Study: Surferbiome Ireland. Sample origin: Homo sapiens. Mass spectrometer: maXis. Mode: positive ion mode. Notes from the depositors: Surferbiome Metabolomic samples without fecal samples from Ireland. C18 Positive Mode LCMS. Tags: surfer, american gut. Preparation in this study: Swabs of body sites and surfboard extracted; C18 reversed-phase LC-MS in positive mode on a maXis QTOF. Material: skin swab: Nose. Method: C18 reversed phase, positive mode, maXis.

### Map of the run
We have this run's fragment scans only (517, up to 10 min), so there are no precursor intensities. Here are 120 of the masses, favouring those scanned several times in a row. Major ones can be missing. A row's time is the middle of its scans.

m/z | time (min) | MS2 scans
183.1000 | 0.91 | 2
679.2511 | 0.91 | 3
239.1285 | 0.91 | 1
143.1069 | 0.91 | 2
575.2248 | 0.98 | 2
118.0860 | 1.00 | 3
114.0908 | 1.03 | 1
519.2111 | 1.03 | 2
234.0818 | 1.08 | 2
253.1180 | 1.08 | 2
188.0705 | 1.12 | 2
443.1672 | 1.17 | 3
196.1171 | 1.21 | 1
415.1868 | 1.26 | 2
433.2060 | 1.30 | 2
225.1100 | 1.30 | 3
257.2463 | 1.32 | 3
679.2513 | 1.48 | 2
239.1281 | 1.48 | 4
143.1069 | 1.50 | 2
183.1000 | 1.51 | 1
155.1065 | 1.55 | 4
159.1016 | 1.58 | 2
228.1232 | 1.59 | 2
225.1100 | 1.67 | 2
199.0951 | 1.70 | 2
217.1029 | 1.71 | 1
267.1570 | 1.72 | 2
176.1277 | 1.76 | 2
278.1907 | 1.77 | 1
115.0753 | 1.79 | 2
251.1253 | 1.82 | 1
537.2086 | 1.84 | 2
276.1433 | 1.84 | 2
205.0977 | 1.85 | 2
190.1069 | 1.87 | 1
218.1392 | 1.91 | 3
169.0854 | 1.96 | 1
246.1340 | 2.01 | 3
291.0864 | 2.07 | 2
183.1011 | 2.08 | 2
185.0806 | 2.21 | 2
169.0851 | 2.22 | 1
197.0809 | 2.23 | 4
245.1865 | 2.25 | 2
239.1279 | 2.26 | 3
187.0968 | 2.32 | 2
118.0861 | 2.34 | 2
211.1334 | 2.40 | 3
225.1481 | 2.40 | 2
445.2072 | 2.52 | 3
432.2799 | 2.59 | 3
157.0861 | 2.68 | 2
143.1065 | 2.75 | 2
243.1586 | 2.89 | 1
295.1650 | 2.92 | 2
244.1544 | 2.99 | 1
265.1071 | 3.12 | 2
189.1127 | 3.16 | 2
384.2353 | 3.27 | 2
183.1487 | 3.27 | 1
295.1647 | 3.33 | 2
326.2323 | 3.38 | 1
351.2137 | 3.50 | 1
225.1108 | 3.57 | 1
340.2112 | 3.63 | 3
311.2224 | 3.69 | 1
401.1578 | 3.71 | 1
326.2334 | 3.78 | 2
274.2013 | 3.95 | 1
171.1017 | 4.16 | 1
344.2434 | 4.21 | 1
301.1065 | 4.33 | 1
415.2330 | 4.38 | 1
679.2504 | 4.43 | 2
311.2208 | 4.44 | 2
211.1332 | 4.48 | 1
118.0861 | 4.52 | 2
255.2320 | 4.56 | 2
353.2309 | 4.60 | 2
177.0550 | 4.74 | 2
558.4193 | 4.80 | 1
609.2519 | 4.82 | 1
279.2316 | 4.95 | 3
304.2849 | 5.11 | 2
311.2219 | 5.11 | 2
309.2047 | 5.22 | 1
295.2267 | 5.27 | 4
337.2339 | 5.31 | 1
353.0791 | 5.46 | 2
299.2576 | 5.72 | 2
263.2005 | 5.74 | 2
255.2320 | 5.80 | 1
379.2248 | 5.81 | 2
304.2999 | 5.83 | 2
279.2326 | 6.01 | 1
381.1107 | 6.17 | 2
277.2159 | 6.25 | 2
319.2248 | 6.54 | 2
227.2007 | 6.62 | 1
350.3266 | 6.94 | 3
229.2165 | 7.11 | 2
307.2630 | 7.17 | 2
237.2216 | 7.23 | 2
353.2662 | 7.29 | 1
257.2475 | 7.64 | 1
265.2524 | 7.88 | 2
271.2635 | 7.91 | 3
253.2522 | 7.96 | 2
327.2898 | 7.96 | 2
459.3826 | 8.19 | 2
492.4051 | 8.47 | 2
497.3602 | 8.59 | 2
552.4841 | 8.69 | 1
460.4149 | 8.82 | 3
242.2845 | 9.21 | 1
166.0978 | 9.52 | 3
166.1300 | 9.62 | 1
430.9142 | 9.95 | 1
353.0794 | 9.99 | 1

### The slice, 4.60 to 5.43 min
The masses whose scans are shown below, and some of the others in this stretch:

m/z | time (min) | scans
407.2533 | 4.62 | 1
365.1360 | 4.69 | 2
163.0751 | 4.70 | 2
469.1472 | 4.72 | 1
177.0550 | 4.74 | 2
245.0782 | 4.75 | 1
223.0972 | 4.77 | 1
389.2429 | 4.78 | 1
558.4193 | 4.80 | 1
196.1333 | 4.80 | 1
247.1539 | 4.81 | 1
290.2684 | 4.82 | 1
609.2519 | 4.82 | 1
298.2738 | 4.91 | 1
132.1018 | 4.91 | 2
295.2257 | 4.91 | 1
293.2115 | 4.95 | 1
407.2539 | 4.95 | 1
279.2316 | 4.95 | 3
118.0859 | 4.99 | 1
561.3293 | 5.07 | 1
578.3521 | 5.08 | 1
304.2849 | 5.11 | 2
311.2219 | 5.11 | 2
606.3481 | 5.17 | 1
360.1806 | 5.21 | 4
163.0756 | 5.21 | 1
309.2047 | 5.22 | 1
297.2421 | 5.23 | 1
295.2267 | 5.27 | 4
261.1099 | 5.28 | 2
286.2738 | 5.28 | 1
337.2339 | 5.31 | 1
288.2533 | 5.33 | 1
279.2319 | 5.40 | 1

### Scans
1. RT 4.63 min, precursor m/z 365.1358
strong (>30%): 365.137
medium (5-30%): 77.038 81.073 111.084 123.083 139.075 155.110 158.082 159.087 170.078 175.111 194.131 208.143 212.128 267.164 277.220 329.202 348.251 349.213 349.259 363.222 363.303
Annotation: The ion is C20H22NaO5+. Another ion of the same compound would help confirm this.

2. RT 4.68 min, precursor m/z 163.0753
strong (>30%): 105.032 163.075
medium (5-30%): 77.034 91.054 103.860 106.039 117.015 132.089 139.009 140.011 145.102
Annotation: The ion is C10H11O2+. May be an in-source fragment. Much of the strong signal is not assigned to this ion.

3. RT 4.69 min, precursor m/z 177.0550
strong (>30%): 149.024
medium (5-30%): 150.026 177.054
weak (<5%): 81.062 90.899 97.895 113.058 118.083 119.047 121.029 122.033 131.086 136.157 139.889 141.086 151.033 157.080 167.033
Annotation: The ion is C10H9O3+. A better scan would help confirm this.
Structure candidates for C10H10O4 [M+H-H2O]+, most likely first: Monoethyl phthalate, CCOC(=O)c1ccccc1C(=O)O (0.32); none of these (0.68)
Fragment ions: m/z 177.054 C10H9O3+ precursor; m/z 149.024 C8H5O3+; m/z 121.029 C7H5O2+

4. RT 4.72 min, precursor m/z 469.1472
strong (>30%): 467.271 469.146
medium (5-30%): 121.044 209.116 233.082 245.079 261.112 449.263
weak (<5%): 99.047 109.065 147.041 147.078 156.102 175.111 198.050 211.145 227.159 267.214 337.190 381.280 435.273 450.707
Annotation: Ion formula probably C23H26NaO9+. Another ion of the same compound would help confirm this.

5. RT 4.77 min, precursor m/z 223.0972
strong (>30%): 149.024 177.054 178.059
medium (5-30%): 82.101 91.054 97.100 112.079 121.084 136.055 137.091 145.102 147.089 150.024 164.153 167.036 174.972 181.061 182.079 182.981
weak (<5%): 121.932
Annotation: [M+H]+ of C12H14O4, probably Diethyl phthalate, CCOC(=O)c1ccccc1C(=O)OCC. A better scan would help confirm this.
Structure candidates for C12H14O4 [M+H]+, most likely first: Diethyl phthalate, CCOC(=O)c1ccccc1C(=O)OCC (0.80); none of these (0.20)
Fragment ions: m/z 177.054 C10H9O3+; m/z 149.024 C8H5O3+; m/z 145.102 C11H13+; m/z 91.054 C7H7+

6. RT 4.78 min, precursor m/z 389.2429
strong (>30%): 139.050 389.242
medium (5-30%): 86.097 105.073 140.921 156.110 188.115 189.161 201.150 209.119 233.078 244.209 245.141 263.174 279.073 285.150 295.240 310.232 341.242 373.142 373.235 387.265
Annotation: Fragments with one fitting formula: 86.097 C5H12N+.

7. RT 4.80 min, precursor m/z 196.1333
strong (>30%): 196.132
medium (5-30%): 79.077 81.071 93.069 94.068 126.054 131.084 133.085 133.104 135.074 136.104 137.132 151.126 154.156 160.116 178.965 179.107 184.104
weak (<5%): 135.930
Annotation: The ion is C11H18NO2+.

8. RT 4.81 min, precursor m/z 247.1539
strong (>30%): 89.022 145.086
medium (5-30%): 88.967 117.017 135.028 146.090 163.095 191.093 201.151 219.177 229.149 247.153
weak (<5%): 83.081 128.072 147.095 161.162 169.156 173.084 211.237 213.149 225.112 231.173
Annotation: Ion formula probably C12H23O5+. A better scan would help confirm this.
Structure candidates for C12H22O5 [M+H]+, most likely first: butyl 2-(2-butoxy-2-oxoethoxy)acetate, CCCCOC(=O)COCC(=O)OCCCC (0.09); dibutyl (s)-malate, CCCCOC(=O)CC(O)C(=O)OCCCC (0.07); none of these (0.84)
Fragment ions: m/z 247.153 C12H23O5+ precursor; m/z 145.086 C7H13O3+; m/z 135.028 C4H7O5+; m/z 89.022 C3H5O3+

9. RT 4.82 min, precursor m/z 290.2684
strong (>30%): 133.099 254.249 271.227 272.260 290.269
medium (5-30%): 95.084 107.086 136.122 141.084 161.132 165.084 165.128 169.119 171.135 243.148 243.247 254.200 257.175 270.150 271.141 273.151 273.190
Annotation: Ion formula probably C16H36NO3+. A better scan would help confirm this. Much of the strong signal is not assigned to this ion.

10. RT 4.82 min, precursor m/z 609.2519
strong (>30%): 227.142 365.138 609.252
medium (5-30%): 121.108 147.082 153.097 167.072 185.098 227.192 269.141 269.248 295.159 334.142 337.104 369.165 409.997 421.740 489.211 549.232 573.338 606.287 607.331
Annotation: Ion formula probably C28H42NaO13+. A better scan would help confirm this.

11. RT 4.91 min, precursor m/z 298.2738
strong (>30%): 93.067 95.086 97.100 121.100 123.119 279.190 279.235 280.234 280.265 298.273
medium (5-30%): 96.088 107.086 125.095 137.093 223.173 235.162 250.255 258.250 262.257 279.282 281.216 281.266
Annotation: The ion is C18H36NO2+. Much of the strong signal is not assigned to this ion.

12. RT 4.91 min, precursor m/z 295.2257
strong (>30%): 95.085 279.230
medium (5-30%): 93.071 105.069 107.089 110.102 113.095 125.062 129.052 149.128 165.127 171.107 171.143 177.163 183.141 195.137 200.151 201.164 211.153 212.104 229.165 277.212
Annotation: The ion is C18H31O3+. A better scan would help confirm this.

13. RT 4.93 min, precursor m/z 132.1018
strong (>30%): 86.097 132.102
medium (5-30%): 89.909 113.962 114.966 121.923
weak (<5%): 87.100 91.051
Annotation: C6H14NO2+; most likely C6H13NO2 as [M+H]+. No structure assigned.

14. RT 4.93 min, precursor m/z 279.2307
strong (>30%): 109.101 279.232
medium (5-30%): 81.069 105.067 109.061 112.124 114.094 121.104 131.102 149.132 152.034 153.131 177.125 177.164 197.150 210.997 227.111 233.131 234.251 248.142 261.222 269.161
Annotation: The ion is C18H31O2+. A better scan would help confirm this. Much of the strong signal is not assigned to this ion.

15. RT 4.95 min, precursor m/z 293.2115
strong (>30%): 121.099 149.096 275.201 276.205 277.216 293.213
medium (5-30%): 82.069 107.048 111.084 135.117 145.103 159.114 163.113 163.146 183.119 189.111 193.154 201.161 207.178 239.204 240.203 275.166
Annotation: The ion is C18H29O3+. Much of the strong signal is not assigned to this ion.

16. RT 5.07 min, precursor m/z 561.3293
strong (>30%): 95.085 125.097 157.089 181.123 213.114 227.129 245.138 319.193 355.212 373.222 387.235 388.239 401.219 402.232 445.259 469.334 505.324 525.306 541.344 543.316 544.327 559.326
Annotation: Ion formula probably C28H49O11+. A better scan would help confirm this.

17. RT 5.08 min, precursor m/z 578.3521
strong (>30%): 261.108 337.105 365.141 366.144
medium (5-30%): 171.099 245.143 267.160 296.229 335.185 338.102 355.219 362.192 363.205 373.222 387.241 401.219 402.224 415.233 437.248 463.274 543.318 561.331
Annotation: Ion formula probably C28H52NO11+. A better scan would help confirm this.

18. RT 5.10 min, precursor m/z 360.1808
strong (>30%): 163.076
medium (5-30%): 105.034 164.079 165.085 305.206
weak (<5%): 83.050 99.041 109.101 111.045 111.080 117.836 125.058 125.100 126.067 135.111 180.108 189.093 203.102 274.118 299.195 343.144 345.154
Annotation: The ion is C20H26NO5+.
Fragment ions: m/z 163.076 C10H11O2+; m/z 111.080 C7H11O+; m/z 109.101 C8H13+; m/z 105.034 C7H5O+; m/z 83.050 C5H7O+

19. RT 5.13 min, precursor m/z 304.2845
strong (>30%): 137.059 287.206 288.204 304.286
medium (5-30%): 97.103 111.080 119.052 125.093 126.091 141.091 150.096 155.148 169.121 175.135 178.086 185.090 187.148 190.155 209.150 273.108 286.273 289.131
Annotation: Ion formula probably C17H38NO3+. A better scan would help confirm this. Much of the strong signal is not assigned to this ion.

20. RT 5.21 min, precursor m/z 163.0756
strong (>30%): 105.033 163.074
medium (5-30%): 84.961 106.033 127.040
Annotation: C10H11O2+; most likely C10H10O2 as [M+H]+. No structure assigned.
Structure candidates for C10H10O2 [M+H]+, most likely first: 1-hexa-1,3,5-triynoxybutan-2-ol, C#CC#CC#COCC(O)CC (0.26); Benzoylacetone, CC(=O)CC(=O)c1ccccc1 (0.18); 1-(7-methoxycyclohepta-1,3,4,6-tetraen-1-yl)ethanone, COC1=CC=C=CC=C1C(C)=O (0.17); none of these (0.39)
Fragment ions: m/z 163.074 C10H11O2+ precursor; m/z 105.033 C7H5O+

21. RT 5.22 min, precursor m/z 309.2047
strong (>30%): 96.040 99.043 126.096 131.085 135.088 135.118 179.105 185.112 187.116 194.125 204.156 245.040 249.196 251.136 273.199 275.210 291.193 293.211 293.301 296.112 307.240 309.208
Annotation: Ion formula probably C18H29O4+. A better scan would help confirm this. Much of the strong signal is not assigned to this ion.

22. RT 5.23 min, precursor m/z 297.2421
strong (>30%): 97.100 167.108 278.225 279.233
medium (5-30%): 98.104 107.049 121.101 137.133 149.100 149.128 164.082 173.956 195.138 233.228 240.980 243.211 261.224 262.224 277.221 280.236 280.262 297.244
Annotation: The ion is C18H33O3+. Much of the strong signal is not assigned to this ion.

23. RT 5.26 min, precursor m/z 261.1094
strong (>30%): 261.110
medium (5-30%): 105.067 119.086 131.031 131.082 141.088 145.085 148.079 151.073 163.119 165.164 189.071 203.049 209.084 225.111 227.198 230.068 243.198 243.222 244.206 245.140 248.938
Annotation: Ion formula probably C13H18NaO4+. A better scan would help confirm this.

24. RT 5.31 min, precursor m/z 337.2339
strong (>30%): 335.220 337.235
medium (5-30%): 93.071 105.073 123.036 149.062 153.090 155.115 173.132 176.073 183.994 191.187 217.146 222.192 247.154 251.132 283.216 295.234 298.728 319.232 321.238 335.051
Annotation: Ion formula probably C18H34NaO4+. Another ion of the same compound would help confirm this.

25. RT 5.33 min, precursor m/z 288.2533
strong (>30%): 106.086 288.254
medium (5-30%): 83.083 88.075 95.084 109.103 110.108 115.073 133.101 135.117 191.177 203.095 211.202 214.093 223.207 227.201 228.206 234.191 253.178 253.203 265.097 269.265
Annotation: Tentatively Lauryl diethanolamide, CCCCCCCCCCCC(=O)N(CCO)CCO or a related isomer (C16H33NO3, [M+H]+).
Fragment ions: m/z 288.254 C16H34NO3+ precursor; m/z 227.201 C14H27O2+; m/z 223.207 C15H27O+; m/z 135.117 C10H15+; m/z 133.101 C10H13+; m/z 106.086 C4H12NO2+; m/z 88.075 C4H10NO+

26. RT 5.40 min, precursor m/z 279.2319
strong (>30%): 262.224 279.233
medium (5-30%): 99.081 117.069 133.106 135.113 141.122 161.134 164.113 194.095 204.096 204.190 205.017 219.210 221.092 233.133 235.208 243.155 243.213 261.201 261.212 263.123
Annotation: Ion formula probably C18H31O2+. Much of the strong signal is not assigned to this ion.

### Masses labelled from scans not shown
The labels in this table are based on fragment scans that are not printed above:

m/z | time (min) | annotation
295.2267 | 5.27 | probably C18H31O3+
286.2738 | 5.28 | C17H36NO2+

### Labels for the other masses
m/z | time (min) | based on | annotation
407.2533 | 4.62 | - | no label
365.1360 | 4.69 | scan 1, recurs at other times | probably C20H22NaO5+ (perhaps background, or a peak's tail)
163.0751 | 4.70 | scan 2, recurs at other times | probably C10H11O2+ (the spectrum may be mixed) (perhaps background, or a peak's tail)
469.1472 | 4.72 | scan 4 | tentatively C23H26NaO9+
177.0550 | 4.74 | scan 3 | probably C10H9O3+
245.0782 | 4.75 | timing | probably [M+Na]+ of the molecule that gives 223.0972 (likely Diethyl phthalate), usually a lab contaminant
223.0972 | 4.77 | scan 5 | likely Diethyl phthalate, C12H14O4 [M+H]+, usually a lab contaminant
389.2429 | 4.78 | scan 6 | no label
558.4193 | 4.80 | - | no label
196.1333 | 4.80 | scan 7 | probably C11H18NO2+
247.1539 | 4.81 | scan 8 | tentatively C12H23O5+
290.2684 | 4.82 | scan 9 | tentatively C16H36NO3+ (the spectrum may be mixed)
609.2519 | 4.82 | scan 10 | tentatively C28H42NaO13+
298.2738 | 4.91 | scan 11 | probably C18H36NO2+ (the spectrum may be mixed)
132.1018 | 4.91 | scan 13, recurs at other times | probably C6H13NO2 [M+H]+ (perhaps background, or a peak's tail)
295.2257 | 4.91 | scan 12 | probably C18H31O3+
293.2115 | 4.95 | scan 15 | probably C18H29O3+ (the spectrum may be mixed)
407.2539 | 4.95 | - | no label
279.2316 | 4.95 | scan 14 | probably C18H31O2+ (the spectrum may be mixed)
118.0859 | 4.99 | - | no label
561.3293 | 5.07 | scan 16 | tentatively C28H49O11+
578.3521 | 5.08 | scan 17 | tentatively C28H52NO11+
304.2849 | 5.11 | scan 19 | tentatively C17H38NO3+ (the spectrum may be mixed)
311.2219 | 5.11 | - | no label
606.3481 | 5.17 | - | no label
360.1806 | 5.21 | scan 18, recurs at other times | C20H26NO5+ (perhaps background, or a peak's tail)
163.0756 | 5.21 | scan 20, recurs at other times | probably C10H10O2 [M+H]+ (perhaps background, or a peak's tail)
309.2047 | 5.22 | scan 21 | tentatively C18H29O4+ (the spectrum may be mixed)
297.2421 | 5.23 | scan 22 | probably C18H33O3+ (the spectrum may be mixed)
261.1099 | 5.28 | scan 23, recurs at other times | tentatively C13H18NaO4+ (perhaps background, or a peak's tail)
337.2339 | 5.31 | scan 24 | tentatively C18H34NaO4+
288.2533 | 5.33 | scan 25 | tentatively Lauryl diethanolamide or an isomer, C16H33NO3 [M+H]+, usually a lab contaminant
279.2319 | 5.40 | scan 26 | tentatively C18H31O2+ (the spectrum may be mixed)

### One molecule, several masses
- At 4.77 min, 2 masses probably come from one molecule, likely Diethyl phthalate (C12H14O4), usually a lab contaminant: 223.0972 [M+H]+ and 245.0782 [M+Na]+.